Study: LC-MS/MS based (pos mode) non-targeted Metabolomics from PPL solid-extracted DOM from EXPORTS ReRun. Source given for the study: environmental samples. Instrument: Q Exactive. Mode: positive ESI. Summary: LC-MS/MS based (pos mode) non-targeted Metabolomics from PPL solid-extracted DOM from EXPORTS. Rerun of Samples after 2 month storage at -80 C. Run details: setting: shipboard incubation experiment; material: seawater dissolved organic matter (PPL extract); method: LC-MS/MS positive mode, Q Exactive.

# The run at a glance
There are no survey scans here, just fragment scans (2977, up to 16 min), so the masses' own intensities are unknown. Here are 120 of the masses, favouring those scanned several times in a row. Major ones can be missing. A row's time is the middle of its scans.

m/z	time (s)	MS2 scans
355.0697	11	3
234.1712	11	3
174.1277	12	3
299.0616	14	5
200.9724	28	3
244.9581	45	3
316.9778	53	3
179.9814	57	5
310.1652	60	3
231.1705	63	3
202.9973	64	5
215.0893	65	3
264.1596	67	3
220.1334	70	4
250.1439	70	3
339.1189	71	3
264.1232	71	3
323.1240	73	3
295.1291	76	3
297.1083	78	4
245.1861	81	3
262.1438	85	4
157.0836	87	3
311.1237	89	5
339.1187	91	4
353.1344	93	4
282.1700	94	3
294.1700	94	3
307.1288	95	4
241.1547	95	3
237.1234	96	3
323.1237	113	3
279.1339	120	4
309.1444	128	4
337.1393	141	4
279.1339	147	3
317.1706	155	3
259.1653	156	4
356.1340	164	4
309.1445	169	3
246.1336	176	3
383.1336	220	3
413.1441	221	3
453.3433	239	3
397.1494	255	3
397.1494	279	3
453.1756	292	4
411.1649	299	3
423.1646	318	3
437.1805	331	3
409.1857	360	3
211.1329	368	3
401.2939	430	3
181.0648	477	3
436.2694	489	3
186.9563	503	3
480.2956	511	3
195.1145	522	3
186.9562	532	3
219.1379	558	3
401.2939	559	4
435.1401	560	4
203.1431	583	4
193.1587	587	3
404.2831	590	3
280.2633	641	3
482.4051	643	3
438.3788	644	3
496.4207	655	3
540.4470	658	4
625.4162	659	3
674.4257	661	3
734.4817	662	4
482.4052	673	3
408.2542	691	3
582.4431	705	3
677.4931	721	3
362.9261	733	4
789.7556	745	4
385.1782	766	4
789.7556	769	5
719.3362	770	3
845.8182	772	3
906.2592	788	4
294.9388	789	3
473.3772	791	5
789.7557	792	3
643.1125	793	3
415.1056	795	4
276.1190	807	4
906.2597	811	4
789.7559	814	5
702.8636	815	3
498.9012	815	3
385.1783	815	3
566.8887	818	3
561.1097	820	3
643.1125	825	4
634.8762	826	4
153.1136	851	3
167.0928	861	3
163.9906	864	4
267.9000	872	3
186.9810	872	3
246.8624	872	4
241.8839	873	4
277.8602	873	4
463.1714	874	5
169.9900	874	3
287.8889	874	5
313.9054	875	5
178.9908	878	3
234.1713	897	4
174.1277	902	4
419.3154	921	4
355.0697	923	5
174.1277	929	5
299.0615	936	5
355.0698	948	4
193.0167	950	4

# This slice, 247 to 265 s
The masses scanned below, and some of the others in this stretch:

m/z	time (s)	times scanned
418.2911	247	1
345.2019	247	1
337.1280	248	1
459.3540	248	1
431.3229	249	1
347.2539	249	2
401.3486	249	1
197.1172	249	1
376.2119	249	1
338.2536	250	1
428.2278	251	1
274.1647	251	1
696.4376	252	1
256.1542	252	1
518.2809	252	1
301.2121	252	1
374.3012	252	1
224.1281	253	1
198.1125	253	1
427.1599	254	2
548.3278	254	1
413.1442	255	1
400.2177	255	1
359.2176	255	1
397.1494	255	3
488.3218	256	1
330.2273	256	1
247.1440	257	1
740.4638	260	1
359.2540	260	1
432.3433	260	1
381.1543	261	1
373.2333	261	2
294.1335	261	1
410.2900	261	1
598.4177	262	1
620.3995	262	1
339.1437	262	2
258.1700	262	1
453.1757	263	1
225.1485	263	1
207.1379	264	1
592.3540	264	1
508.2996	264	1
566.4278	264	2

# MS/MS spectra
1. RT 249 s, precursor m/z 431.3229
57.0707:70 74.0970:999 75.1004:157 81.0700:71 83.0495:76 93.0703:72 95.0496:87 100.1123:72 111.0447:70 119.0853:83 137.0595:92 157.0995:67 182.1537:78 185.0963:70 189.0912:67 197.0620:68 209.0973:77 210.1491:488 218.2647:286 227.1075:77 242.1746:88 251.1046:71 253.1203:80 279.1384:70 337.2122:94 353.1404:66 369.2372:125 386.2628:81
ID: Ion formula probably C21H43N4O5+. This ion alone may not settle the call. Estimated probability 0.68.
Peak assignments:
  57.0707 C4H9+
  74.0970 C4H12N+
  81.0700 C6H9+
  83.0495 C5H7O+
  93.0703 C7H9+
  95.0496 C6H7O+
  100.1123 C6H14N+
  111.0447 C6H7O2+
  119.0853 C9H11+
  137.0595 C8H9O2+
  182.1537 C11H20NO+
  185.0963 C13H13O+
  189.0912 C12H13O2+
  209.0973 C15H13O+
  210.1491 C12H20NO2+
  227.1075 C15H15O2+
  242.1746 C13H24NO3+ (loss of C8H19N3O2)

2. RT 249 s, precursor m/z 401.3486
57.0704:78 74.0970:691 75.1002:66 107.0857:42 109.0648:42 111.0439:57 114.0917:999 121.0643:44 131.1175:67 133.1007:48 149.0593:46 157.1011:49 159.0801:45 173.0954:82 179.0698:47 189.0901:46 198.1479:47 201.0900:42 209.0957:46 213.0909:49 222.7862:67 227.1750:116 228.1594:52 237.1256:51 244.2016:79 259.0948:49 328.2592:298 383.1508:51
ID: Small ions: 114.0917 C6H12NO+, 111.0439 C6H7O2+, 74.0970 C4H12N+, 57.0704 C4H9+. Ranked ion formulas (unconfirmed): C21H45N4O3+ 0.11.

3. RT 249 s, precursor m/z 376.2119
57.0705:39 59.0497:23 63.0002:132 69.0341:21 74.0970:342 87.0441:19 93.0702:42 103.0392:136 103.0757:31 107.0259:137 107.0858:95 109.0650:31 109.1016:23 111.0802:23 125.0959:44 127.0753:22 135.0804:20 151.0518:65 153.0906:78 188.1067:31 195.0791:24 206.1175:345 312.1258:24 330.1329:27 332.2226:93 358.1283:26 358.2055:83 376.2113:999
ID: The ion is C21H30NO5+. A better scan would help confirm this. Estimated probability 0.95.
Peak assignments:
  57.0705 C4H9+
  59.0497 C3H7O+
  69.0341 C4H5O+
  74.0970 C4H12N+
  87.0441 C4H7O2+
  93.0702 C7H9+
  103.0392 C4H7O3+
  103.0757 C5H11O2+
  107.0858 C8H11+
  109.0650 C7H9O+
  109.1016 C8H13+
  111.0802 C7H11O+
  125.0959 C8H13O+
  127.0753 C7H11O2+
  135.0804 C9H11O+
  153.0906 C9H13O2+
  188.1067 C12H14NO+ (loss of C9H16O4)
  206.1175 C12H16NO2+ (loss of C9H14O3)
  332.2226 C20H30NO3+ (loss of CO2)
  376.2113 precursor

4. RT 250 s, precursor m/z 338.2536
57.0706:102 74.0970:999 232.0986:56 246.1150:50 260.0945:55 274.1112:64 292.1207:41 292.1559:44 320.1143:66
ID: Ion formula probably C16H36NO6+. Estimated probability 0.57.
Peak assignments:
  57.0706 C4H9+

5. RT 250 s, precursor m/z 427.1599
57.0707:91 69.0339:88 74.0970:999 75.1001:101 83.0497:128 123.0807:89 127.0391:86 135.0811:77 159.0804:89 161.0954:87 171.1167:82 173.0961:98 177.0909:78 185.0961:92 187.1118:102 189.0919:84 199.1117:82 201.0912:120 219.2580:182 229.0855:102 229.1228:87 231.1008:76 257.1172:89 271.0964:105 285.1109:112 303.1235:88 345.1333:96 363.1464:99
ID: Ion formula probably C20H27O10+. This ion alone may not settle the call. Much of the strong signal is not assigned to this ion.

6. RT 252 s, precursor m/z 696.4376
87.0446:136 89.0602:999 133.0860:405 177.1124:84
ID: [M+NH4]+ of C30H62O16, probably HO-PEG15-OH, OCCOCCOCCOCCOCCOCCOCCOCCOCCOCCOCCOCCOCCOCCOCCO. Estimated probability 0.89. Class: Organooxygen compounds.
Peak assignments:
  87.0446 C4H7O2+
  89.0602 C4H9O2+ (piece *CCOCCO)
  133.0860 C6H13O3+ (piece *CCOCCOCCO)
  177.1124 C8H17O4+ (piece *CCOCCOCCOCCO)
Candidates for C30H62O16 [M+NH4]+, with the chance of each:
  89% HO-PEG15-OH, OCCOCCOCCOCCOCCOCCOCCOCCOCCOCCOCCOCCOCCOCCOCCO
  11% not listed

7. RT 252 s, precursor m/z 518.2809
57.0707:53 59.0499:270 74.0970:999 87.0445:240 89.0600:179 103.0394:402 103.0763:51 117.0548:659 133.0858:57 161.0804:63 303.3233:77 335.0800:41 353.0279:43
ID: Ion formula probably C21H44NO13+. This spectrum alone may not be enough to confirm it. Estimated probability 0.71.
Peak assignments:
  57.0707 C4H9+
  59.0499 C3H7O+
  87.0445 C4H7O2+
  89.0600 C4H9O2+
  103.0394 C4H7O3+
  103.0763 C5H11O2+
  117.0548 C5H9O3+
  133.0858 C6H13O3+
  161.0804 C7H13O4+

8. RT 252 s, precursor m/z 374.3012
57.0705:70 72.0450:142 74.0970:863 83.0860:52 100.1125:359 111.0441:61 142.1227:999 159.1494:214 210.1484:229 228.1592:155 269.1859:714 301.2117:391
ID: Small ions: 159.1494 C8H19N2O+, 142.1227 C8H16NO+, 111.0441 C6H7O2+, 100.1125 C6H14N+, 83.0860 C6H11+, 74.0970 C4H12N+.

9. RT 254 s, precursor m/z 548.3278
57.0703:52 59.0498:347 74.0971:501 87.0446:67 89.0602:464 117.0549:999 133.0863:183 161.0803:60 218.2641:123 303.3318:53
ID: The ion is C23H50NO13+. Estimated probability 0.98.
Peak assignments:
  57.0703 C4H9+
  59.0498 C3H7O+
  87.0446 C4H7O2+
  89.0602 C4H9O2+
  117.0549 C5H9O3+
  133.0863 C6H13O3+
  161.0803 C7H13O4+

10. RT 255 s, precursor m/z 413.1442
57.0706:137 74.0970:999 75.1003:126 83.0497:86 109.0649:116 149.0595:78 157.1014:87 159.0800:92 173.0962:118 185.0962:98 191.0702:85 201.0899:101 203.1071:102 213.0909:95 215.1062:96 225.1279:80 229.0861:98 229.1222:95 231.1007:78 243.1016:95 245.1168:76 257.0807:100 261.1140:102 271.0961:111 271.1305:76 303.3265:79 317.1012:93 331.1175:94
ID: Ion formula probably C19H25O10+. Much of the strong signal is not assigned to this ion.

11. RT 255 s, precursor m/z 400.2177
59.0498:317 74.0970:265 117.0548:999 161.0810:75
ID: The ion is C16H34NO10+. Estimated probability 0.99. Class: Carboxylic acids and derivatives.
Peak assignments:
  59.0498 C3H7O+
  117.0548 C5H9O3+
  161.0810 C7H13O4+

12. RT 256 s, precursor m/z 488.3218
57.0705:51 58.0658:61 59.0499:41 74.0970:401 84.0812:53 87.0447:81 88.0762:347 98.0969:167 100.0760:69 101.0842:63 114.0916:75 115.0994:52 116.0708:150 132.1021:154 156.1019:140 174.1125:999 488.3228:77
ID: Ion formula probably C25H46NO8+. Estimated probability 0.78.
Peak assignments:
  57.0705 C4H9+
  58.0658 C3H8N+
  59.0499 C3H7O+
  74.0970 C4H12N+
  84.0812 C5H10N+
  87.0447 C4H7O2+
  88.0762 C4H10NO+
  98.0969 C6H12N+
  100.0760 C5H10NO+
  114.0916 C6H12NO+
  116.0708 C5H10NO2+
  132.1021 C6H14NO2+
  156.1019 C8H14NO2+
  174.1125 C8H16NO3+
  488.3228 precursor

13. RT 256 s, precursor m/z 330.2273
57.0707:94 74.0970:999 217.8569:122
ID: The ion is C17H32NO5+. This ion alone may not settle the call. Estimated probability 0.93.
Peak assignments:
  57.0707 C4H9+
  74.0970 C4H12N+

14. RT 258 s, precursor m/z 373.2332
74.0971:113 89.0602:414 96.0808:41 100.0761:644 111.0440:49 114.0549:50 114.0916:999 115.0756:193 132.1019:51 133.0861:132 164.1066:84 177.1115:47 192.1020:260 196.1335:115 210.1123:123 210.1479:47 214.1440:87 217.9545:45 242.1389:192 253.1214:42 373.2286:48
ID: Tentatively O=C(O)CCCCCNC(=O)CCCCC(=O)NCCCCCC(=O)O or a related isomer (C18H32N2O6, [M+H]+). Estimated probability 0.52.
Peak assignments:
  74.0971 C4H12N+
  89.0602 C4H9O2+
  96.0808 C6H10N+
  100.0761 C5H10NO+
  111.0440 C6H7O2+
  114.0549 C5H8NO2+
  114.0916 C6H12NO+
  115.0756 C6H11O2+
  132.1019 C6H14NO2+
  133.0861 C6H13O3+
  164.1066 C10H14NO+
  177.1115 C8H17O4+ (loss of C10H16N2O2)
  192.1020 C11H14NO2+
  196.1335 C11H18NO2+ (loss of C7H15NO4)
  210.1123 C11H16NO3+ (loss of C7H17NO3)
  214.1440 C11H20NO3+ (loss of C7H13NO3)
  242.1389 C12H20NO4+ (loss of C6H13NO2)
Candidates for C18H32N2O6 [M+H]+, with the chance of each:
  37% O=C(O)CCCCCNC(=O)CCCCC(=O)NCCCCCC(=O)O
  63% not listed

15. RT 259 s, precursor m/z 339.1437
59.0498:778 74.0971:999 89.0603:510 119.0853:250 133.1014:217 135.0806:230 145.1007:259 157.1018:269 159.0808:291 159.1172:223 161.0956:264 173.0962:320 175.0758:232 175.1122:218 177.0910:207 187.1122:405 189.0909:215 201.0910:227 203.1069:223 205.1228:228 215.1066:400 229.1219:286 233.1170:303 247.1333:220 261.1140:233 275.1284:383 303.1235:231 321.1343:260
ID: Likely formula C17H22O7 ([M+H]+, ion C17H23O7+). Estimated probability 0.95.
Peak assignments:
  59.0498 C3H7O+
  89.0603 C4H9O2+
  119.0853 C9H11+
  133.1014 C10H13+
  135.0806 C9H11O+
  145.1007 C11H13+ (loss of C6H10O7)
  157.1018 C12H13+ (loss of C5H10O7)
  159.0808 C11H11O+ (loss of C6H12O6)
  159.1172 C12H15+ (loss of C5H8O7)
  161.0956 C11H13O+ (loss of C6H10O6)
  173.0962 C12H13O+ (loss of C5H10O6)
  175.0758 C11H11O2+ (loss of C6H12O5)
  175.1122 C12H15O+ (loss of C5H8O6)
  177.0910 C11H13O2+ (loss of C6H10O5)
  187.1122 C13H15O+ (loss of C4H8O6)
  189.0909 C12H13O2+ (loss of C5H10O5)
  201.0910 C13H13O2+ (loss of C4H10O5)
  203.1069 C13H15O2+ (loss of C4H8O5)
  205.1228 C13H17O2+ (loss of C4H6O5)
  215.1066 C14H15O2+ (loss of C3H8O5)
  229.1219 C15H17O2+ (loss of C2H6O5)
  233.1170 C14H17O3+ (loss of C3H6O4)
  247.1333 C15H19O3+ (loss of C2H4O4)
  275.1284 C16H19O4+ (loss of CH2O2 + H2O)
  303.1235 C17H19O5+ (loss of 2 H2O)
  321.1343 C17H21O6+ (loss of H2O)

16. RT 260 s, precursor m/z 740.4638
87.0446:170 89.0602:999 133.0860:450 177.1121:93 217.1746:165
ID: [M+NH4]+ of C32H66O17, probably HO-PEG16-OH, OCCOCCOCCOCCOCCOCCOCCOCCOCCOCCOCCOCCOCCOCCOCCOCCO. Estimated probability 0.83. Class: Organooxygen compounds.
Peak assignments:
  87.0446 C4H7O2+
  89.0602 C4H9O2+ (piece *CCOCCO)
  133.0860 C6H13O3+ (piece *CCOCCOCCO)
  177.1121 C8H17O4+ (piece *CCOCCOCCOCCO)
Candidates for C32H66O17 [M+NH4]+, with the chance of each:
  83% HO-PEG16-OH, OCCOCCOCCOCCOCCOCCOCCOCCOCCOCCOCCOCCOCCOCCOCCOCCO
  17% not listed

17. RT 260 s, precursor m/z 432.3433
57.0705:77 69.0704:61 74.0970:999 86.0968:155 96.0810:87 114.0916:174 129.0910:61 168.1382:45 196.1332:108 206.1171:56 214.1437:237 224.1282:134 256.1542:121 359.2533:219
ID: Small ions: 129.0910 C7H13O2+, 114.0916 C6H12NO+, 96.0810 C6H10N+, 86.0968 C5H12N+, 74.0970 C4H12N+, 69.0704 C5H9+. Ranked ion formulas (unconfirmed): C22H46N3O5+ 0.47.

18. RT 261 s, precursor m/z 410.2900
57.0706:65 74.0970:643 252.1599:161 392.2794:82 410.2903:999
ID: The ion is C23H40NO5+. Estimated probability 0.99.
Peak assignments:
  57.0706 C4H9+
  74.0970 C4H12N+
  252.1599 C14H22NO3+ (loss of C9H18O2)
  392.2794 C23H38NO4+ (loss of H2O)
  410.2903 precursor

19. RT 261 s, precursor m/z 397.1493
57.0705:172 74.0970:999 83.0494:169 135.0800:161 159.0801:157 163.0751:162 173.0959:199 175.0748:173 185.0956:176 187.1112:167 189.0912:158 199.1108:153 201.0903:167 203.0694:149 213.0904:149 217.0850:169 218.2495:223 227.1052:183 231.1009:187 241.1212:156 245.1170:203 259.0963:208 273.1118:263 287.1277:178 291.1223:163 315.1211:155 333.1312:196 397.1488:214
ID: Likely formula C19H24O9 ([M+H]+, ion C19H25O9+). Estimated probability 0.90.
Peak assignments:
  57.0705 C4H9+
  83.0494 C5H7O+
  135.0800 C9H11O+
  159.0801 C11H11O+
  163.0751 C10H11O2+
  173.0959 C12H13O+
  175.0748 C11H11O2+
  185.0956 C13H13O+
  187.1112 C13H15O+
  189.0912 C12H13O2+
  245.1170 C15H17O3+ (loss of C4H8O6)
  259.0963 C15H15O4+ (loss of C4H10O5)
  273.1118 C16H17O4+ (loss of C3H8O5)
  287.1277 C17H19O4+ (loss of C2H6O5)
  291.1223 C16H19O5+ (loss of C3H6O4)
  397.1488 precursor

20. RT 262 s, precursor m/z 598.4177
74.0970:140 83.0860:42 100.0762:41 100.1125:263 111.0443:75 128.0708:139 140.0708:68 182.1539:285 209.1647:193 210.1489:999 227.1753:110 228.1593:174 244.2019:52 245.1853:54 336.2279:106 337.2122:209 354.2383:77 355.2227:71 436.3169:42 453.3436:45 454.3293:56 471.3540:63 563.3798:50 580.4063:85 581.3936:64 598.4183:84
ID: Likely formula C30H55N5O7 ([M+H]+, ion C30H56N5O7+). Estimated probability 0.89.
Peak assignments:
  74.0970 C4H12N+
  83.0860 C6H11+
  100.0762 C5H10NO+
  100.1125 C6H14N+
  111.0443 C6H7O2+
  128.0708 C6H10NO2+
  140.0708 C7H10NO2+
  182.1539 C11H20NO+
  209.1647 C12H21N2O+
  210.1489 C12H20NO2+
  227.1753 C12H23N2O2+
  228.1593 C12H22NO3+
  244.2019 C12H26N3O2+
  336.2279 C18H30N3O3+
  337.2122 C18H29N2O4+
  355.2227 C18H31N2O5+
  436.3169 C24H42N3O4+ (loss of C6H14N2O3)
  453.3436 C24H45N4O4+ (loss of C6H11NO3)
  454.3293 C24H44N3O5+ (loss of C6H12N2O2)
  471.3540 C24H47N4O5+ (loss of C6H9NO2)
  563.3798 C30H51N4O6+ (loss of H2O + NH3)
  580.4063 C30H54N5O6+ (loss of H2O)
  581.3936 C30H53N4O7+ (loss of NH3)
  598.4183 precursor

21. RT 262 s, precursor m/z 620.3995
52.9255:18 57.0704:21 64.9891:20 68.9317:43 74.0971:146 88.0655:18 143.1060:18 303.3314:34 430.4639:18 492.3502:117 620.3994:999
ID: Elutes with scan 20, and the two masses fit one molecule, C30H55N5O7, as [M+H]+ there and [M+Na]+ here. The ion is then C30H55N5NaO7+.

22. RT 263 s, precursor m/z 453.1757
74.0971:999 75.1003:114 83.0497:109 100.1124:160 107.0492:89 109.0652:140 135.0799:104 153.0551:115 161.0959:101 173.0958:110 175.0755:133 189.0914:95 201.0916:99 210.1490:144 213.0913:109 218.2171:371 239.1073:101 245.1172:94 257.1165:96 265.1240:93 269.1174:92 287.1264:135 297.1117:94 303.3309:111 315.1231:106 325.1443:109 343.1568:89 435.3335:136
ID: Ion formula probably C22H29O10+. A better scan would help confirm this. Much of the strong signal is not assigned to this ion.

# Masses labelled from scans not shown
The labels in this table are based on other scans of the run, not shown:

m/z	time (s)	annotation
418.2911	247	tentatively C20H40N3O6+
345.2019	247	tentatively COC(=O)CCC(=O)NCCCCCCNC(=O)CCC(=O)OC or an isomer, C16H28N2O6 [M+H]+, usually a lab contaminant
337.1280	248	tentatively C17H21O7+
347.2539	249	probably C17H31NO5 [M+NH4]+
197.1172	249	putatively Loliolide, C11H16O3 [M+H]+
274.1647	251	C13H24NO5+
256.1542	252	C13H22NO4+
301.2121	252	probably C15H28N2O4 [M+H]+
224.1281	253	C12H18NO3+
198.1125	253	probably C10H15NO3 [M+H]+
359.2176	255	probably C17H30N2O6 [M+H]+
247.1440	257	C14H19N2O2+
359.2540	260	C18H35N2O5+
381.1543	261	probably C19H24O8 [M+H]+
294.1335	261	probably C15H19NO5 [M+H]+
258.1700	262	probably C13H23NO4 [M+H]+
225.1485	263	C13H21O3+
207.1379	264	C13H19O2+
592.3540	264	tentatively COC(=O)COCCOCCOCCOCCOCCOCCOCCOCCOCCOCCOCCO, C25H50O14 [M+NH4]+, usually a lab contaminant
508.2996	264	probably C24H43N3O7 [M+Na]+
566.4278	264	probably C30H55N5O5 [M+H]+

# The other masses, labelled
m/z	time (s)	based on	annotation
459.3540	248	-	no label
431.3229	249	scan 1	tentatively C21H43N4O5+
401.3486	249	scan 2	no label
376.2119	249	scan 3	probably C21H30NO5+
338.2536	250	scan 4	tentatively C16H36NO6+
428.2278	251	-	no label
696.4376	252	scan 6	likely HO-PEG15-OH, C30H62O16 [M+NH4]+, usually a lab contaminant
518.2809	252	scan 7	tentatively C21H44NO13+, in a PEG-type series, so probably a contaminant
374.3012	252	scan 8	no label
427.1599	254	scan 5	tentatively C20H27O10+ (the spectrum may be mixed)
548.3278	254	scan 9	C23H50NO13+, in a PEG-type series, so probably a contaminant
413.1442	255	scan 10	tentatively C19H25O10+ (the spectrum may be mixed)
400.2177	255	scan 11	C16H34NO10+
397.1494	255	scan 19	probably C19H24O9 [M+H]+
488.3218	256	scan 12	tentatively C25H46NO8+
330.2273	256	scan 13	probably C17H32NO5+
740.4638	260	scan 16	likely HO-PEG16-OH, C32H66O17 [M+NH4]+, usually a lab contaminant
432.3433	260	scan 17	no label
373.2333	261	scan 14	tentatively O=C(O)CCCCCNC(=O)CCCCC(=O)NCCCCCC(=O)O or an isomer, C18H32N2O6 [M+H]+, usually a lab contaminant
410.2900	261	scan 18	C23H40NO5+
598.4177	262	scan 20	probably C30H55N5O7 [M+H]+
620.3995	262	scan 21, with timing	probably [M+Na]+ of the molecule that gives 598.4177 (C30H55N5O7)
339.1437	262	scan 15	probably C17H22O7 [M+H]+
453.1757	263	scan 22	tentatively C22H29O10+ (the spectrum may be mixed)

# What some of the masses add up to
- At 262 s, 2 masses probably come from one molecule, C30H55N5O7: 598.4177 [M+H]+ and 620.3995 [M+Na]+.